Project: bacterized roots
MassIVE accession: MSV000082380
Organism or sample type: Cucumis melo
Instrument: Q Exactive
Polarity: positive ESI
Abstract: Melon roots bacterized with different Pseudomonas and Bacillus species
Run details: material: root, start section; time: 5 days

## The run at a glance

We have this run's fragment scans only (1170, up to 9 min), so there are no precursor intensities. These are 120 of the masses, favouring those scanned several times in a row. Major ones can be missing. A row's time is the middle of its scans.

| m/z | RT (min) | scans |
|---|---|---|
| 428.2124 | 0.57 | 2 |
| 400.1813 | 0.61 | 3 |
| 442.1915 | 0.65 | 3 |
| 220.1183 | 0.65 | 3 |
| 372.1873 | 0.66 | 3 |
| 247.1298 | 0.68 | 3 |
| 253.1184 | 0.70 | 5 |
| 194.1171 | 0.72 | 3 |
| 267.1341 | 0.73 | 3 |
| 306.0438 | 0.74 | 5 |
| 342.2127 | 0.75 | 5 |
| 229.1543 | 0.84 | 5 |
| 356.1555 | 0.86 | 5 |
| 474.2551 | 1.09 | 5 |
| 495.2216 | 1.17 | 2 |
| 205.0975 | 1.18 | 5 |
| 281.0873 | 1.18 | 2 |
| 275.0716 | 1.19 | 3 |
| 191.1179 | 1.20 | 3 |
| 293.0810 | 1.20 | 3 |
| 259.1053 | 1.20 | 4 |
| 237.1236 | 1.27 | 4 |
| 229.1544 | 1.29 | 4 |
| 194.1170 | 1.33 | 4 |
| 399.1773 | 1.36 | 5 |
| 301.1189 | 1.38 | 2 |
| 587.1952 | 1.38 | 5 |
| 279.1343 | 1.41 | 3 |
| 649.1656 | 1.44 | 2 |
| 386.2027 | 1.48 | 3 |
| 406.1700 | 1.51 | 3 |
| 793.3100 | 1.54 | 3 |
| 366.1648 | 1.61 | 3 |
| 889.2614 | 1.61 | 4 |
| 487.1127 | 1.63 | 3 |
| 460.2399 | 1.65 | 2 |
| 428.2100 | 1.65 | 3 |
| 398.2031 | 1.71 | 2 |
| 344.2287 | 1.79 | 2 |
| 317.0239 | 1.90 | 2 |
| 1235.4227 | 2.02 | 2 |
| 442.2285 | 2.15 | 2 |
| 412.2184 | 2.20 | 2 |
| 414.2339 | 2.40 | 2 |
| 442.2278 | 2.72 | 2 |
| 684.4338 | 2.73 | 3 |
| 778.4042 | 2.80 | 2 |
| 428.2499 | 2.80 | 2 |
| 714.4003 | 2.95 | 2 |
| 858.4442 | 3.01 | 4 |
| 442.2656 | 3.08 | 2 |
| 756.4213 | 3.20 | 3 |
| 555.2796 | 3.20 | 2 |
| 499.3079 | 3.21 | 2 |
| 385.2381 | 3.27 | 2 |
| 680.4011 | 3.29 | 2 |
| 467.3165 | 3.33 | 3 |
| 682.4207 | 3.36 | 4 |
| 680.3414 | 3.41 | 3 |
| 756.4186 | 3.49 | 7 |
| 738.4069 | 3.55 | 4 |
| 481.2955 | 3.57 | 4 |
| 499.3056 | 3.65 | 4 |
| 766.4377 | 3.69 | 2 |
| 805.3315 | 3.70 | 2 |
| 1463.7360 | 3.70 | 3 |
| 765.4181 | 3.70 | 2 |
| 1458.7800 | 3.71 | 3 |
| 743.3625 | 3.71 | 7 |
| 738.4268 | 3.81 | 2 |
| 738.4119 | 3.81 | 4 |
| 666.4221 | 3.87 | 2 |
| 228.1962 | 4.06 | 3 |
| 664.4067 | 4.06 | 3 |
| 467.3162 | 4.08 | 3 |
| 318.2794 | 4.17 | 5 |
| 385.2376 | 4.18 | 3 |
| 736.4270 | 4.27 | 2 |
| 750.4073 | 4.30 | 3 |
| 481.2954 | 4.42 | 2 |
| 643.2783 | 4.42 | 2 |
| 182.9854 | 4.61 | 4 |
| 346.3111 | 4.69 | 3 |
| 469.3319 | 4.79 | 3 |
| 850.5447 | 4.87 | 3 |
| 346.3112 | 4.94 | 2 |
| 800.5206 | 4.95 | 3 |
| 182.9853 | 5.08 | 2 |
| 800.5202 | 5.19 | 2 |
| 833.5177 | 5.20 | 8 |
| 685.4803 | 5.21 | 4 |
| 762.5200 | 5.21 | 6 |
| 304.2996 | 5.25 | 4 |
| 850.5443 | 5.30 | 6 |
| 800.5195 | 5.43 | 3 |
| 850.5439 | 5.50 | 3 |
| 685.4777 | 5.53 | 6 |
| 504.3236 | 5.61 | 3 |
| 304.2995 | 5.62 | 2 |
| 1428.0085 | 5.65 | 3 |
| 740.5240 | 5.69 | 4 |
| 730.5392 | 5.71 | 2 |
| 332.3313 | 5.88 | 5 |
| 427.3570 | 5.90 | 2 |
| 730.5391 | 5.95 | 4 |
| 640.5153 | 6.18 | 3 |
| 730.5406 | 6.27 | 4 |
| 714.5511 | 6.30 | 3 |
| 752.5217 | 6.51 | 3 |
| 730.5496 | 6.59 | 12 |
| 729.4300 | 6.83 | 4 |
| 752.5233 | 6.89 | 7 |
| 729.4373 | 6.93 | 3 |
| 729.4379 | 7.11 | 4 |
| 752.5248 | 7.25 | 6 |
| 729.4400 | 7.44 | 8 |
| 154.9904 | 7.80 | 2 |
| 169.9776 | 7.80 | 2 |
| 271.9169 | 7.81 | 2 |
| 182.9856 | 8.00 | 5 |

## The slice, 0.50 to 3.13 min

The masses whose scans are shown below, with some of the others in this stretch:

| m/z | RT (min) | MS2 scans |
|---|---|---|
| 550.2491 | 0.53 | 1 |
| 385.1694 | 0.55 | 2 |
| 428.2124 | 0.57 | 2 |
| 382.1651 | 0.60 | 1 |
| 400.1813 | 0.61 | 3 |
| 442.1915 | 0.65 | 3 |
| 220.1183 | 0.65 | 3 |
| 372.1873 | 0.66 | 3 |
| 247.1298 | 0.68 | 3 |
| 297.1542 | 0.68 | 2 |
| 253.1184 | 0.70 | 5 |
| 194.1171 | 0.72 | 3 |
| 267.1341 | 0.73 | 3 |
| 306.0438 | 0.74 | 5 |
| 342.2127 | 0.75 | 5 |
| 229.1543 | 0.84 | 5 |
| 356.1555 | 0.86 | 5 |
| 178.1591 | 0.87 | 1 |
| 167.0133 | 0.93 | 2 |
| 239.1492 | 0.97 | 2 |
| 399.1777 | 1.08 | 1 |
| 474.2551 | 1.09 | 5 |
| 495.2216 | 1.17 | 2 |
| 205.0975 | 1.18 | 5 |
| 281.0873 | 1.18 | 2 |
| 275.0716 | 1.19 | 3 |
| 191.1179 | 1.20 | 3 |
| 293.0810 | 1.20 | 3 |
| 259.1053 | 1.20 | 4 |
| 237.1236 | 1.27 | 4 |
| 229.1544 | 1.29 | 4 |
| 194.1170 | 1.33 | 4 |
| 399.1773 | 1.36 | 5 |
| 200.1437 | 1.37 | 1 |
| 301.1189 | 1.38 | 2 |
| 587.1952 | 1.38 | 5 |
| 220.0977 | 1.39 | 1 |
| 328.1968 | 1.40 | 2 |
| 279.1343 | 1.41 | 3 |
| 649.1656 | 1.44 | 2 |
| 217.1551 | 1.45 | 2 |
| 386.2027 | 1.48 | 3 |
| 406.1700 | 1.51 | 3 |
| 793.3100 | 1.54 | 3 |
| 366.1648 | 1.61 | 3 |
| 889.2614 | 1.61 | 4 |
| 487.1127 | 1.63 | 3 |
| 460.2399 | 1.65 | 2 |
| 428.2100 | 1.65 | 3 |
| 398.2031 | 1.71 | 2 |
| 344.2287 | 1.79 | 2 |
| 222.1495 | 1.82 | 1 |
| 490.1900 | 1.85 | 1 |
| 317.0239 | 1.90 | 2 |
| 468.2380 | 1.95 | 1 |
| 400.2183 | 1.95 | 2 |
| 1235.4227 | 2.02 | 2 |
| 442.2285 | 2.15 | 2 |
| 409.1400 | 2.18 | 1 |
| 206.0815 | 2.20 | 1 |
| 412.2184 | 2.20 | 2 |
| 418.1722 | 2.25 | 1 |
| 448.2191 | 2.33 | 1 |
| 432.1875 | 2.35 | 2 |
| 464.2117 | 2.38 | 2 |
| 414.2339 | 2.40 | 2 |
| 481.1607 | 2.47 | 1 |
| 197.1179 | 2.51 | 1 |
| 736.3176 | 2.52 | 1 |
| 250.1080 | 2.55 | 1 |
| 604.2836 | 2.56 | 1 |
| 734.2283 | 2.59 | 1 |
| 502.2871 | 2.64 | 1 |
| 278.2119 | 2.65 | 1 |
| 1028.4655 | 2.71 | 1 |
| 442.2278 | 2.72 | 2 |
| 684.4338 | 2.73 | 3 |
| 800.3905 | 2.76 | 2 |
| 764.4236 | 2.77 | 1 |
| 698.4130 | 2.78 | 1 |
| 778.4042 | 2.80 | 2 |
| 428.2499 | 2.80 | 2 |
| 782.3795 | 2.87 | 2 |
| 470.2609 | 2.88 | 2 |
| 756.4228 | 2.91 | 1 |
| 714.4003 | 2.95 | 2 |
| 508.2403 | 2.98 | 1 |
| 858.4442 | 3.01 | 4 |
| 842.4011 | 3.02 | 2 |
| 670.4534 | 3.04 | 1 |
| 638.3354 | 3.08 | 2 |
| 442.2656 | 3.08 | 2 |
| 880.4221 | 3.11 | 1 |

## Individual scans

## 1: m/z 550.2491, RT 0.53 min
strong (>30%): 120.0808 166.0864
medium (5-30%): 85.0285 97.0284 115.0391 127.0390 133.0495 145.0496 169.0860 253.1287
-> Formula candidates: C24H40NO13+, score 0.83. Top candidate: [M+NH4]+ of C24H36O13. If C24H40NO13+: fragment formulas: 253.1287 C10H21O7+, 169.0860 C9H13O3+, 166.0864 C9H12NO2+, 145.0496 C6H9O4+, 133.0495 C5H9O4+, 127.0390 C6H7O3+, 115.0391 C5H7O3+, 97.0284 C5H5O2+, 85.0285 C4H5O2+.

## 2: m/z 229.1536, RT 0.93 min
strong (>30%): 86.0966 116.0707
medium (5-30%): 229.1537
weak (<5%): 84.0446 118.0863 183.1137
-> Tentatively H-Ile-Pro-OH, CCC(C)C(N)C(=O)N1CCCC1C(=O)O or a related isomer (C11H20N2O3, [M+H]+). Estimated probability 0.51. Likely class: Carboxylic acids and derivatives.
Peaks: m/z 229.1537 C11H21N2O3+ precursor | m/z 116.0707 C5H10NO2+ | m/z 86.0966 C5H12N+
Chance of each structure for C11H20N2O3 [M+H]+: H-Ile-Pro-OH, CCC(C)C(N)C(=O)N1CCCC1C(=O)O (0.18) | Leucylproline, CC(C)CC(N)C(=O)N1CCCC1C(=O)O (0.14) | something else (0.68)

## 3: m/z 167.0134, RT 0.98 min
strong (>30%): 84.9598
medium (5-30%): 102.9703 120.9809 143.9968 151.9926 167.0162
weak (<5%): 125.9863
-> Reads as inorganic or metal-containing ion. Estimated probability 0.80.

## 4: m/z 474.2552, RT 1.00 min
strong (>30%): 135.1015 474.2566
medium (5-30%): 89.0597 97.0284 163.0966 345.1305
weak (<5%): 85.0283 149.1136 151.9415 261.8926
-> Best ion formula, uncertain: C19H40NO12+. Estimated probability 0.63.
Peaks: m/z 474.2566 C19H40NO12+ precursor | m/z 163.0966 C7H15O4+ | m/z 135.1015 C6H15O3+ | m/z 97.0284 C5H5O2+ | m/z 89.0597 C4H9O2+

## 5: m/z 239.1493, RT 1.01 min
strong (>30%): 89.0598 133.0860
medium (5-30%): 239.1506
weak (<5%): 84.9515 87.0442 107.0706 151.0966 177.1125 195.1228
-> Likely pentaethylene glycol, OCCOCCOCCOCCOCCO (C10H22O6, [M+H]+). Estimated probability 0.90. Likely class: Organooxygen compounds.
Peaks: m/z 239.1506 C10H23O6+ precursor | m/z 177.1125 C8H17O4+ from *CCOCCOCCOCCO | m/z 151.0966 C6H15O4+ from *OCCOCCOCCO | m/z 133.0860 C6H13O3+ from *CCOCCOCCO | m/z 89.0598 C4H9O2+ from *CCOCCO
Chance of each structure for C10H22O6 [M+H]+: pentaethylene glycol, OCCOCCOCCOCCOCCO (0.90) | something else (0.10)

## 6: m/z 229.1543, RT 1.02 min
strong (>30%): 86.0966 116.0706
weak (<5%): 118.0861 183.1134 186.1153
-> Tentatively H-Ile-Pro-OH, CCC(C)C(N)C(=O)N1CCCC1C(=O)O or a related isomer (C11H20N2O3, [M+H]+). Estimated probability 0.53. Likely class: Carboxylic acids and derivatives.
Peaks: m/z 116.0706 C5H10NO2+ | m/z 86.0966 C5H12N+
Chance of each structure for C11H20N2O3 [M+H]+: H-Ile-Pro-OH, CCC(C)C(N)C(=O)N1CCCC1C(=O)O (0.28) | Leucylproline, CC(C)CC(N)C(=O)N1CCCC1C(=O)O (0.04) | something else (0.68)

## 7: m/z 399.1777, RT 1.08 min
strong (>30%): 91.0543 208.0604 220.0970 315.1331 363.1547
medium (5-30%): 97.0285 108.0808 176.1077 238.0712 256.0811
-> Reads as metal adduct ion. Estimated probability 0.61.

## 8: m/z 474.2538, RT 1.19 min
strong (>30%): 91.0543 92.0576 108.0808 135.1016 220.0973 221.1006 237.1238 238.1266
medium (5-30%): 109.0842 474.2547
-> Fragments with one fitting formula: 135.1016 C6H15O3+, 108.0808 C7H10N+, 91.0543 C7H7+. Possible markers: 91.0543 (benzyl or tropylium).

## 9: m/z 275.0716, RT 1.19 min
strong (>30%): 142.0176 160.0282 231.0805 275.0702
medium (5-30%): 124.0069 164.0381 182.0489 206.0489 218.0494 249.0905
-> Probably not a sample metabolite as such: calcium adduct ion, CaC12H15N2O3+. Estimated probability 0.83.

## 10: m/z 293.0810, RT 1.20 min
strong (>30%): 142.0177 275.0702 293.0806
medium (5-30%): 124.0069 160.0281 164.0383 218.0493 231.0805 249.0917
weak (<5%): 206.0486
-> Probably not a sample metabolite as such: calcium adduct ion, CaC12H17N2O4+. Estimated probability 0.71.

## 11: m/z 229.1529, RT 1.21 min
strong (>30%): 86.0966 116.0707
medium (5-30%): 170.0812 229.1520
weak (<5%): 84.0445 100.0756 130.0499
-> Fragments with one fitting formula: 170.0812 C8H12NO3+, 116.0707 C5H10NO2+, 86.0966 C5H12N+. Possible markers: 86.0966 (leucine or isoleucine immonium).

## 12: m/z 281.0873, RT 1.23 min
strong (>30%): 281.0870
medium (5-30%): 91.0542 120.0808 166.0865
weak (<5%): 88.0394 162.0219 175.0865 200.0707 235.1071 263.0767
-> Mass differences fit H2O to 263.0767. Fragments with one fitting formula: 88.0394 C3H6NO2+. Formula candidates: C11H13N4O5+, score 0.41.

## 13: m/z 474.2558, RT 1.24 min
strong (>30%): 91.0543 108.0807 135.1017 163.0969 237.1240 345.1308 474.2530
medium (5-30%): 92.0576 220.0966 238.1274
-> Fragments with one fitting formula: 163.0969 C7H15O4+, 135.1017 C6H15O3+, 108.0807 C7H10N+, 91.0543 C7H7+. Possible markers: 91.0543 (benzyl or tropylium).

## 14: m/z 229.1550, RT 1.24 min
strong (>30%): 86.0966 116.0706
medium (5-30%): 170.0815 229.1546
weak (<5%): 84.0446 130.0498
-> Tentatively H-Ile-Pro-OH, CCC(C)C(N)C(=O)N1CCCC1C(=O)O or a related isomer (C11H20N2O3, [M+H]+). Estimated probability 0.51. Likely class: Carboxylic acids and derivatives.
Peaks: m/z 229.1546 C11H21N2O3+ precursor | m/z 170.0815 C8H12NO3+ loss of C3H9N | m/z 116.0706 C5H10NO2+ | m/z 86.0966 C5H12N+
Chance of each structure for C11H20N2O3 [M+H]+: H-Ile-Pro-OH, CCC(C)C(N)C(=O)N1CCCC1C(=O)O (0.18) | Leucylproline, CC(C)CC(N)C(=O)N1CCCC1C(=O)O (0.14) | something else (0.68)

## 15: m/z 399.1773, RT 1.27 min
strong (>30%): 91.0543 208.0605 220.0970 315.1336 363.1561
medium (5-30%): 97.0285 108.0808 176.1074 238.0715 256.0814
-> Reads as metal adduct ion. Estimated probability 0.61.

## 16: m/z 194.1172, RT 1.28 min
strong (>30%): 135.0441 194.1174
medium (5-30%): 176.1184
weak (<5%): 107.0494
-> Best ion formula, uncertain: C11H16NO2+. Estimated probability 0.61.
Peaks: m/z 194.1174 C11H16NO2+ precursor | m/z 135.0441 C8H7O2+ loss of C3H9N | m/z 107.0494 C7H7O+ loss of C4H9NO

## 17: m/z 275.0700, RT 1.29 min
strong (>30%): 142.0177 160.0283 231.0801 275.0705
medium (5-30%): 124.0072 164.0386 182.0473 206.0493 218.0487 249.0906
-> Probably not a sample metabolite as such: calcium adduct ion, CaC12H15N2O3+. Estimated probability 0.83.

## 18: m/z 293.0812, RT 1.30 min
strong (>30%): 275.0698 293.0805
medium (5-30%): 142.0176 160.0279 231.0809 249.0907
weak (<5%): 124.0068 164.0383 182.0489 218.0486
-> Probably not a sample metabolite as such: calcium adduct ion, CaC12H17N2O4+. Estimated probability 0.71.

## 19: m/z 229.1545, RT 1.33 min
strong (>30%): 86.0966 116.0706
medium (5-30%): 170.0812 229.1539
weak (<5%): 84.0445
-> Tentatively H-Ile-Pro-OH, CCC(C)C(N)C(=O)N1CCCC1C(=O)O or a related isomer (C11H20N2O3, [M+H]+). Estimated probability 0.51. Likely class: Carboxylic acids and derivatives.
Peaks: m/z 229.1539 C11H21N2O3+ precursor | m/z 170.0812 C8H12NO3+ loss of C3H9N | m/z 116.0706 C5H10NO2+ | m/z 86.0966 C5H12N+
Chance of each structure for C11H20N2O3 [M+H]+: H-Ile-Pro-OH, CCC(C)C(N)C(=O)N1CCCC1C(=O)O (0.18) | Leucylproline, CC(C)CC(N)C(=O)N1CCCC1C(=O)O (0.14) | something else (0.68)

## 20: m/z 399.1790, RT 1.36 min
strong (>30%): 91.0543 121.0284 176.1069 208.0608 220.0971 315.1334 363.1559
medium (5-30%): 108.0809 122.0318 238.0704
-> Reads as metal adduct ion. Estimated probability 0.61.

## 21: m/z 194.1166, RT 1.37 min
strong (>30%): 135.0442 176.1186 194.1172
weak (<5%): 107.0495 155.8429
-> Best ion formula, uncertain: C11H16NO2+. Estimated probability 0.61.
Peaks: m/z 194.1172 C11H16NO2+ precursor | m/z 135.0442 C8H7O2+ loss of C3H9N | m/z 107.0495 C7H7O+ loss of C4H9NO

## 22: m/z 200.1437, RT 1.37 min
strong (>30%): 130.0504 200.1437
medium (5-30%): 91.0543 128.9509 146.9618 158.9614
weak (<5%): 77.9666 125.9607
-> Reads as inorganic or metal-containing ion. A better scan would help confirm this. Estimated probability 0.78.

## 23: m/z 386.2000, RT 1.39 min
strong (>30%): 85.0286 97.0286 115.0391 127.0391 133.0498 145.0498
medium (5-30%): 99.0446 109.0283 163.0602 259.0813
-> Formula candidates: C19H32NO5S+, score 0.71. Top candidate: [M+H]+ of C19H31NO5S. If C19H32NO5S+: fragment formulas: 163.0602 C6H11O5+, 145.0498 C6H9O4+, 133.0498 C5H9O4+, 127.0391 C6H7O3+, 115.0391 C5H7O3+, 109.0283 C6H5O2+, 99.0446 C5H7O2+, 97.0286 C5H5O2+, 85.0286 C4H5O2+.

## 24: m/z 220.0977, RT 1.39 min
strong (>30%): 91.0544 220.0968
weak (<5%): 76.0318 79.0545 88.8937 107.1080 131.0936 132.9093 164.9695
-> Best ion formula, uncertain: C12H14NO3+. A better scan would help confirm this. Estimated probability 0.81.
Peaks: m/z 220.0968 C12H14NO3+ precursor | m/z 91.0544 C7H7+

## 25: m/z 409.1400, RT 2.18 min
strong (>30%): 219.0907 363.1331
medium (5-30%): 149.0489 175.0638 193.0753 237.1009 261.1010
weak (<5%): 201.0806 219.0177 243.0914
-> Reads as metal adduct ion. Estimated probability 0.68.

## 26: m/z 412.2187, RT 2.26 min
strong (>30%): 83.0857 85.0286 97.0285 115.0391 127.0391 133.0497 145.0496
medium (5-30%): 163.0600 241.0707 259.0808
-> Likely 3-Hexenylvicianoside, CCC=CCCOC1OC(COC2OCC(O)C(O)C2O)C(O)C(O)C1O or a close isomer (C17H30O10, [M+NH4]+). Estimated probability 0.75. Likely class: Fatty Acyls.
Peaks: m/z 163.0600 C6H11O5+ | m/z 145.0496 C6H9O4+ | m/z 133.0497 C5H9O4+ | m/z 127.0391 C6H7O3+ | m/z 115.0391 C5H7O3+ | m/z 97.0285 C5H5O2+ | m/z 85.0286 C4H5O2+ | m/z 83.0857 C6H11+
Chance of each structure for C17H30O10 [M+NH4]+: 3-Hexenylvicianoside, CCC=CCCOC1OC(COC2OCC(O)C(O)C2O)C(O)C(O)C1O (0.40) | CCC=CCCOC1OC(COC2OC(CO)C(O)C2O)C(O)C(O)C1O (0.09) | CCC=CCCOC1OC(COC2OCC(O)(CO)C2O)C(O)C(O)C1O (0.04) | something else (0.47)

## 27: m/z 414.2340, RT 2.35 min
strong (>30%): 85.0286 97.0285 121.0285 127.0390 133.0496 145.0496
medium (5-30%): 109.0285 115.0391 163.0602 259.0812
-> Tentatively hexyl 6-O-pentopyranosylhexopyranoside, CCCCCCOC1OC(COC2OCC(O)C(O)C2O)C(O)C(O)C1O or a related isomer (C17H32O10, [M+NH4]+). Estimated probability 0.53. Likely class: Fatty Acyls.
Peaks: m/z 163.0602 C6H11O5+ | m/z 145.0496 C6H9O4+ | m/z 133.0496 C5H9O4+ | m/z 127.0390 C6H7O3+ | m/z 121.0285 C7H5O2+ | m/z 115.0391 C5H7O3+ | m/z 109.0285 C6H5O2+ | m/z 97.0285 C5H5O2+ | m/z 85.0286 C4H5O2+
Chance of each structure for C17H32O10 [M+NH4]+: hexyl 6-O-pentopyranosylhexopyranoside, CCCCCCOC1OC(COC2OCC(O)C(O)C2O)C(O)C(O)C1O (0.42) | 1-Hexanol arabinosylglucoside, CCCCCCOC1OC(COC2OC(CO)C(O)C2O)C(O)C(O)C1O (0.09) | something else (0.49)

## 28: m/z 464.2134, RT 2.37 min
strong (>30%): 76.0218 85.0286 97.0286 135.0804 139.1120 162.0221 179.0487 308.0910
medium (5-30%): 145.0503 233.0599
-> C20H34NO11+; most likely C20H30O11 as [M+NH4]+. No structure assigned. A better scan would help confirm this. Estimated probability 0.88.
Peaks: m/z 233.0599 C16H9O2+ | m/z 179.0487 C13H7O+ | m/z 145.0503 C6H9O4+ | m/z 139.1120 C9H15O+ | m/z 135.0804 C9H11O+ | m/z 97.0286 C5H5O2+ | m/z 85.0286 C4H5O2+

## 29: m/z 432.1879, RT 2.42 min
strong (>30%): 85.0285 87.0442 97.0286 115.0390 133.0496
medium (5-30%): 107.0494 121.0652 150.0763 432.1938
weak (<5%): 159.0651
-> Tentatively C=Cc1ccc(OC2OC(COC3OCC(O)(CO)C3O)C(O)C(O)C2O)cc1 or a related isomer (C19H26O10, [M+NH4]+). Estimated probability 0.51.
Peaks: m/z 159.0651 C7H11O4+ | m/z 150.0763 C5H12NO4+ | m/z 133.0496 C5H9O4+ | m/z 121.0652 C8H9O+ | m/z 115.0390 C5H7O3+ | m/z 107.0494 C7H7O+ | m/z 97.0286 C5H5O2+ | m/z 87.0442 C4H7O2+ | m/z 85.0285 C4H5O2+

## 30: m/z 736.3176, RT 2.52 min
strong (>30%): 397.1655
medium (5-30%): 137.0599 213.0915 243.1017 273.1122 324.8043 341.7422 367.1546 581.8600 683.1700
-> Formula candidates: C36H50NO15+, score 0.28.

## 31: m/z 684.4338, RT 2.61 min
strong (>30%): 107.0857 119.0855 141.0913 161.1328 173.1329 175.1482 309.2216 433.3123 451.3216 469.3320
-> C36H62NO11+; most likely C36H58O11 as [M+NH4]+. No structure assigned. Estimated probability 0.94.
Peaks: m/z 309.2216 C22H29O+ | m/z 175.1482 C13H19+ | m/z 173.1329 C13H17+ | m/z 161.1328 C12H17+ | m/z 141.0913 C8H13O2+ | m/z 119.0855 C9H11+ | m/z 107.0857 C8H11+

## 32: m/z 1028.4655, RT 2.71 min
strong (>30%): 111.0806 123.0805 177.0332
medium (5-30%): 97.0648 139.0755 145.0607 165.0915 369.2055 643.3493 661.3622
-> Fragments with one fitting formula: 165.0915 C10H13O2+, 145.0607 C5H9N2O3+, 123.0805 C8H11O+, 111.0806 C7H11O+, 97.0648 C6H9O+.

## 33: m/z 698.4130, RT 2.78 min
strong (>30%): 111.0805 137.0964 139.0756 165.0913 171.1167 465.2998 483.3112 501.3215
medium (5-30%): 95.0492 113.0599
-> Tentatively CC(C)(O)C=CC(=O)C(C)(O)C1C(O)CC2(C)C3CC=C4C(CC(OC5OC(CO)C(O)C(O)C5O)C(O)C4(C)C)C3(C)C(=O)CC12C or a related isomer (C36H56O12, [M+NH4]+). Estimated probability 0.51. Likely class: Steroids and steroid derivatives.
Peaks: m/z 501.3215 C30H45O6+ | m/z 171.1167 C13H15+ | m/z 165.0913 C10H13O2+ | m/z 139.0756 C8H11O2+ | m/z 137.0964 C9H13O+ | m/z 113.0599 C6H9O2+ | m/z 111.0805 C7H11O+ | m/z 95.0492 C6H7O+

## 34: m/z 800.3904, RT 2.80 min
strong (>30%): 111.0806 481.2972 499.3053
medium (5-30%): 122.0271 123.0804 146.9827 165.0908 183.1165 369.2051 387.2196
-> Best ion formula, uncertain: C39H62NO14S+. Estimated probability 0.53.
Peaks: m/z 499.3053 C30H43O6+ | m/z 387.2196 C20H35O5S+ | m/z 369.2051 C23H29O4+ | m/z 183.1165 C14H15+ | m/z 165.0908 C10H13O2+ | m/z 123.0804 C8H11O+ | m/z 122.0271 C3H8NO2S+ | m/z 111.0806 C7H11O+

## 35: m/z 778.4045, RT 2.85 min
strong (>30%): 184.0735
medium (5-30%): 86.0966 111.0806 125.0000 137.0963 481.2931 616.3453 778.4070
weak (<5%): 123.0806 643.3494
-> Fragments with one fitting formula: 137.0963 C9H13O+, 111.0806 C7H11O+, 86.0966 C5H12N+.

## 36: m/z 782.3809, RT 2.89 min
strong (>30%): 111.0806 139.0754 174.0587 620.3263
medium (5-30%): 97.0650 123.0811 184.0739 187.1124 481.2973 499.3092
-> C39H60NO13S+; most likely C39H59NO13S as [M+H]+. No structure assigned. A better scan would help confirm this. Estimated probability 0.72.
Peaks: m/z 620.3263 C33H50NO8S+ | m/z 499.3092 C27H47O6S+ | m/z 187.1124 C13H15O+ | m/z 174.0587 C7H12NO2S+ | m/z 139.0754 C8H11O2+ | m/z 123.0811 C8H11O+ | m/z 111.0806 C7H11O+ | m/z 97.0650 C6H9O+

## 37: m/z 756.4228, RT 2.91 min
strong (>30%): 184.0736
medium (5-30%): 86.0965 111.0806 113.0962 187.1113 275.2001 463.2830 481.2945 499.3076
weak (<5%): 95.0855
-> Fragments with one fitting formula: 113.0962 C7H13O+, 111.0806 C7H11O+, 86.0965 C5H12N+.

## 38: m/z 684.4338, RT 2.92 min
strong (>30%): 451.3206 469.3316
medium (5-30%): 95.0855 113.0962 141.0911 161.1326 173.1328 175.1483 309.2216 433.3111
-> C36H62NO11+; most likely C36H58O11 as [M+NH4]+. No structure assigned. Estimated probability 0.96.
Peaks: m/z 309.2216 C22H29O+ | m/z 175.1483 C13H19+ | m/z 173.1328 C13H17+ | m/z 161.1326 C12H17+ | m/z 141.0911 C8H13O2+ | m/z 113.0962 C7H13O+ | m/z 95.0855 C7H11+

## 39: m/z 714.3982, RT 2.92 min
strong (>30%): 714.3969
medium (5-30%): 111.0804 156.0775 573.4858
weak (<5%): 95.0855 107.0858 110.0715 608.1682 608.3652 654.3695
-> Best ion formula, uncertain: C36H58NO13+. What was isolated is the M+2 isotope of that ion.

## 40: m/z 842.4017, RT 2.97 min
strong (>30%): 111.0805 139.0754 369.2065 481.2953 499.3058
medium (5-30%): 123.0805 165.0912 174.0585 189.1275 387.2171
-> Best ion formula, uncertain: C41H64NO15S+. Estimated probability 0.69.
Peaks: m/z 499.3058 C30H43O6+ | m/z 481.2953 C30H41O5+ | m/z 387.2171 C23H31O5+ | m/z 369.2065 C23H29O4+ | m/z 189.1275 C13H17O+ | m/z 174.0585 C7H12NO2S+ | m/z 165.0912 C10H13O2+ | m/z 139.0754 C8H11O2+ | m/z 123.0805 C8H11O+ | m/z 111.0805 C7H11O+

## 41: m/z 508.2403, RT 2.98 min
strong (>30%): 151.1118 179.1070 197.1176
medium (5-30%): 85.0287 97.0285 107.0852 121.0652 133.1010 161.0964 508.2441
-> Formula candidates: C22H38NO12+, score 0.90. Top candidate: [M+NH4]+ of C22H34O12. If C22H38NO12+: fragments: 197.1176 C11H17O3+, 179.1070 C11H15O2+, 161.0964 C11H13O+, 151.1118 C10H15O+, 133.1010 C10H13+, 121.0652 C8H9O+, 107.0852 C8H11+, 97.0285 C5H5O2+, 85.0287 C4H5O2+.

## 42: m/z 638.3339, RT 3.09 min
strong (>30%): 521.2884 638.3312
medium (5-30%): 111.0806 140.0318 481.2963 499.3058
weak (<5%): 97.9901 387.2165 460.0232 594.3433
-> Fragments with one fitting formula: 111.0806 C7H11O+. Formula candidates: C36H48NO9+, score 0.40.

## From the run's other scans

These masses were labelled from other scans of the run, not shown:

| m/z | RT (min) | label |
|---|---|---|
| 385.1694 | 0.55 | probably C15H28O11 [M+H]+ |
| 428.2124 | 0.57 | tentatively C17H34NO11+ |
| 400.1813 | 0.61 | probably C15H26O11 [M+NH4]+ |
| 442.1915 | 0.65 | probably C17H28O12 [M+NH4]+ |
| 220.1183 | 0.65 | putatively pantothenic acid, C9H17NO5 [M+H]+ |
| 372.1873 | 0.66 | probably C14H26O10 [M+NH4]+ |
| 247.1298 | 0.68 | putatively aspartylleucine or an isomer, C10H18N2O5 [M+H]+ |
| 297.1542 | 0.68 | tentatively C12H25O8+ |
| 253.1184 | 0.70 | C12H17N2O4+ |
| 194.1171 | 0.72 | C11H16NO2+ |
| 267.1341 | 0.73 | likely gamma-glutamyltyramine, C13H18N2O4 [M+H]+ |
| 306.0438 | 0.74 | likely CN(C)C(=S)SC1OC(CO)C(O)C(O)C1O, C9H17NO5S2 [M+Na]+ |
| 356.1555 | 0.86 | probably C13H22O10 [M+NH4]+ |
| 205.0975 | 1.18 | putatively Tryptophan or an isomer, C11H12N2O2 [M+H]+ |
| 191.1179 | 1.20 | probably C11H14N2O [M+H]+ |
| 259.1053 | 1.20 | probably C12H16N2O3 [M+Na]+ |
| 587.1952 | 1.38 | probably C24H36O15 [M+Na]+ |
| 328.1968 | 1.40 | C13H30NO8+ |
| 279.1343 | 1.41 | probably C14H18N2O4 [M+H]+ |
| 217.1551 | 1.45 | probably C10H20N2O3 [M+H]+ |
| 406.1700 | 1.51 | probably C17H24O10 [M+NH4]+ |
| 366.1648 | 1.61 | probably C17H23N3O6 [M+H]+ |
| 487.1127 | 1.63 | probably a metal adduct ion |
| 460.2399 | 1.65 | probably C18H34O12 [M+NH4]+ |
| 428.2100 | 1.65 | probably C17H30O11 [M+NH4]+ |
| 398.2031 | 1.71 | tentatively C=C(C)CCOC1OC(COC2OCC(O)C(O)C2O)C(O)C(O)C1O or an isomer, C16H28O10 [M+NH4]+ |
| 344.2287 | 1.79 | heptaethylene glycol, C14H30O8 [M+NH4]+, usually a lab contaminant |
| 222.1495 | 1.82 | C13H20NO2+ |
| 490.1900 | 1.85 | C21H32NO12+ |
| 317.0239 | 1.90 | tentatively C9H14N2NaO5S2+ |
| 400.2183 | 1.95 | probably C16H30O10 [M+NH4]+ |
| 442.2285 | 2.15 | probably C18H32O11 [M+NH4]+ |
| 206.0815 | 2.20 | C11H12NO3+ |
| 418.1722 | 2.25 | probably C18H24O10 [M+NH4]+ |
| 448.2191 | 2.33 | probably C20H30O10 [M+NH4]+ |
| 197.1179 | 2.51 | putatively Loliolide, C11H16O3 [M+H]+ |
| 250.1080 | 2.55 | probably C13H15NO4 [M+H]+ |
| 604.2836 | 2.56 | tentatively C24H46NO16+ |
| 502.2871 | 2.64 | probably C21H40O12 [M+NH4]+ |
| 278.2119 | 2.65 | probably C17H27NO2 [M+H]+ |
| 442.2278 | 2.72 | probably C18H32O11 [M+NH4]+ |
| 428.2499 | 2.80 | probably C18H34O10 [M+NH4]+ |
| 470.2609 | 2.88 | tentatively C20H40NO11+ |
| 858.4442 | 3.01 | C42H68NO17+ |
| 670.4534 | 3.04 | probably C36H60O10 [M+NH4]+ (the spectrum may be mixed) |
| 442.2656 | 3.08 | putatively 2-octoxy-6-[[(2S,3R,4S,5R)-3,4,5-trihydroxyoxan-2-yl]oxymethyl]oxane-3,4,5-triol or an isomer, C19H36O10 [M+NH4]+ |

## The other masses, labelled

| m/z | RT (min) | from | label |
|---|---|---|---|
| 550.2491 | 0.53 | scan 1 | not assigned |
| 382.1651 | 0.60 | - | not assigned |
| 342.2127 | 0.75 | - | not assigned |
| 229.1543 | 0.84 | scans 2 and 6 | tentatively H-Ile-Pro-OH or an isomer, C11H20N2O3 [M+H]+ |
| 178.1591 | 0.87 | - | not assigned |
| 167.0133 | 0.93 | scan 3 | probably an inorganic or metal-containing ion |
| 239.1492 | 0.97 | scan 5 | likely pentaethylene glycol, C10H22O6 [M+H]+, usually a lab contaminant |
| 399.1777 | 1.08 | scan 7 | probably a metal adduct ion |
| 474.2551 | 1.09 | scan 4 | tentatively C19H40NO12+ |
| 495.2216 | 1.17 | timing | probably [2M+Na]+ of the molecule that gives 259.1053 (C12H16N2O3) |
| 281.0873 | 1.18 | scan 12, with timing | probably [M+2Na-H]+ of the molecule that gives 259.1053 (C12H16N2O3) |
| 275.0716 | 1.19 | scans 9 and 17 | probably a calcium adduct ion |
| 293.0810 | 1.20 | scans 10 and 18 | probably a calcium adduct ion |
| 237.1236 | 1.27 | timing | probably [M+H]+ of the molecule that gives 259.1053 (C12H16N2O3) |
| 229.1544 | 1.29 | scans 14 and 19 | tentatively H-Ile-Pro-OH or an isomer, C11H20N2O3 [M+H]+ |
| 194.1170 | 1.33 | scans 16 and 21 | tentatively C11H16NO2+ |
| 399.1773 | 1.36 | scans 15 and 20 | probably a metal adduct ion |
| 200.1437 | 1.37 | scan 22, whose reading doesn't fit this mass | not assigned |
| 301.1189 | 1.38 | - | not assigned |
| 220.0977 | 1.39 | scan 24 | tentatively C12H14NO3+ |
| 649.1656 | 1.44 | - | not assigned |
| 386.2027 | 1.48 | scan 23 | not assigned |
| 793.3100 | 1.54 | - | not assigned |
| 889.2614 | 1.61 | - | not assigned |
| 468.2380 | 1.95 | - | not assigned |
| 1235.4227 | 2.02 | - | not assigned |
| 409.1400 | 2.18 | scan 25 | probably a metal adduct ion |
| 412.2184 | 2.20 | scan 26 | likely 3-Hexenylvicianoside or an isomer, C17H30O10 [M+NH4]+ |
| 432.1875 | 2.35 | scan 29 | tentatively C=Cc1ccc(OC2OC(COC3OCC(O)(CO)C3O)C(O)C(O)C2O)cc1 or an isomer, C19H26O10 [M+NH4]+ |
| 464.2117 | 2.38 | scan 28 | probably C20H30O11 [M+NH4]+ |
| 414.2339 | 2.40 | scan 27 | tentatively hexyl 6-O-pentopyranosylhexopyranoside or an isomer, C17H32O10 [M+NH4]+ |
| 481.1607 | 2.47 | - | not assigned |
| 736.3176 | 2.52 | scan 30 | not assigned |
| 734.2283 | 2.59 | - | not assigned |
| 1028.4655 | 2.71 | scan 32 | not assigned |
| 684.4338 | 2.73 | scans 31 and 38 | probably C36H58O11 [M+NH4]+ |
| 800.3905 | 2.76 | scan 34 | tentatively C39H62NO14S+ |
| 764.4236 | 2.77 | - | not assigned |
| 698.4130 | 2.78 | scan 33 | tentatively CC(C)(O)C=CC(=O)C(C)(O)C1C(O)CC2(C)C3CC=C4C(CC(OC5OC(CO)C(O)C(O)C5O)C(O)C4(C)C)C3(C)C(=O)CC12C or an isomer, C36H56O12 [M+NH4]+ |
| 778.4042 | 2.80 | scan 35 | not assigned |
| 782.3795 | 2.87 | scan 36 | probably C39H59NO13S [M+H]+ |
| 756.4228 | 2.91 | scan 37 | not assigned |
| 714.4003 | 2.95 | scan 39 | perhaps an isotope peak of C36H58NO13+ |
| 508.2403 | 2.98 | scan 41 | not assigned |
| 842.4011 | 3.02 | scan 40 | tentatively C41H64NO15S+ |
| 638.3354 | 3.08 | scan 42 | not assigned |
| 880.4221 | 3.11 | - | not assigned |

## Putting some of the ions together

- At 1.20 min, 4 masses probably come from one molecule, C12H16N2O3: 259.1053 [M+Na]+, 237.1236 [M+H]+, 281.0873 [M+2Na-H]+ and 495.2216 [2M+Na]+.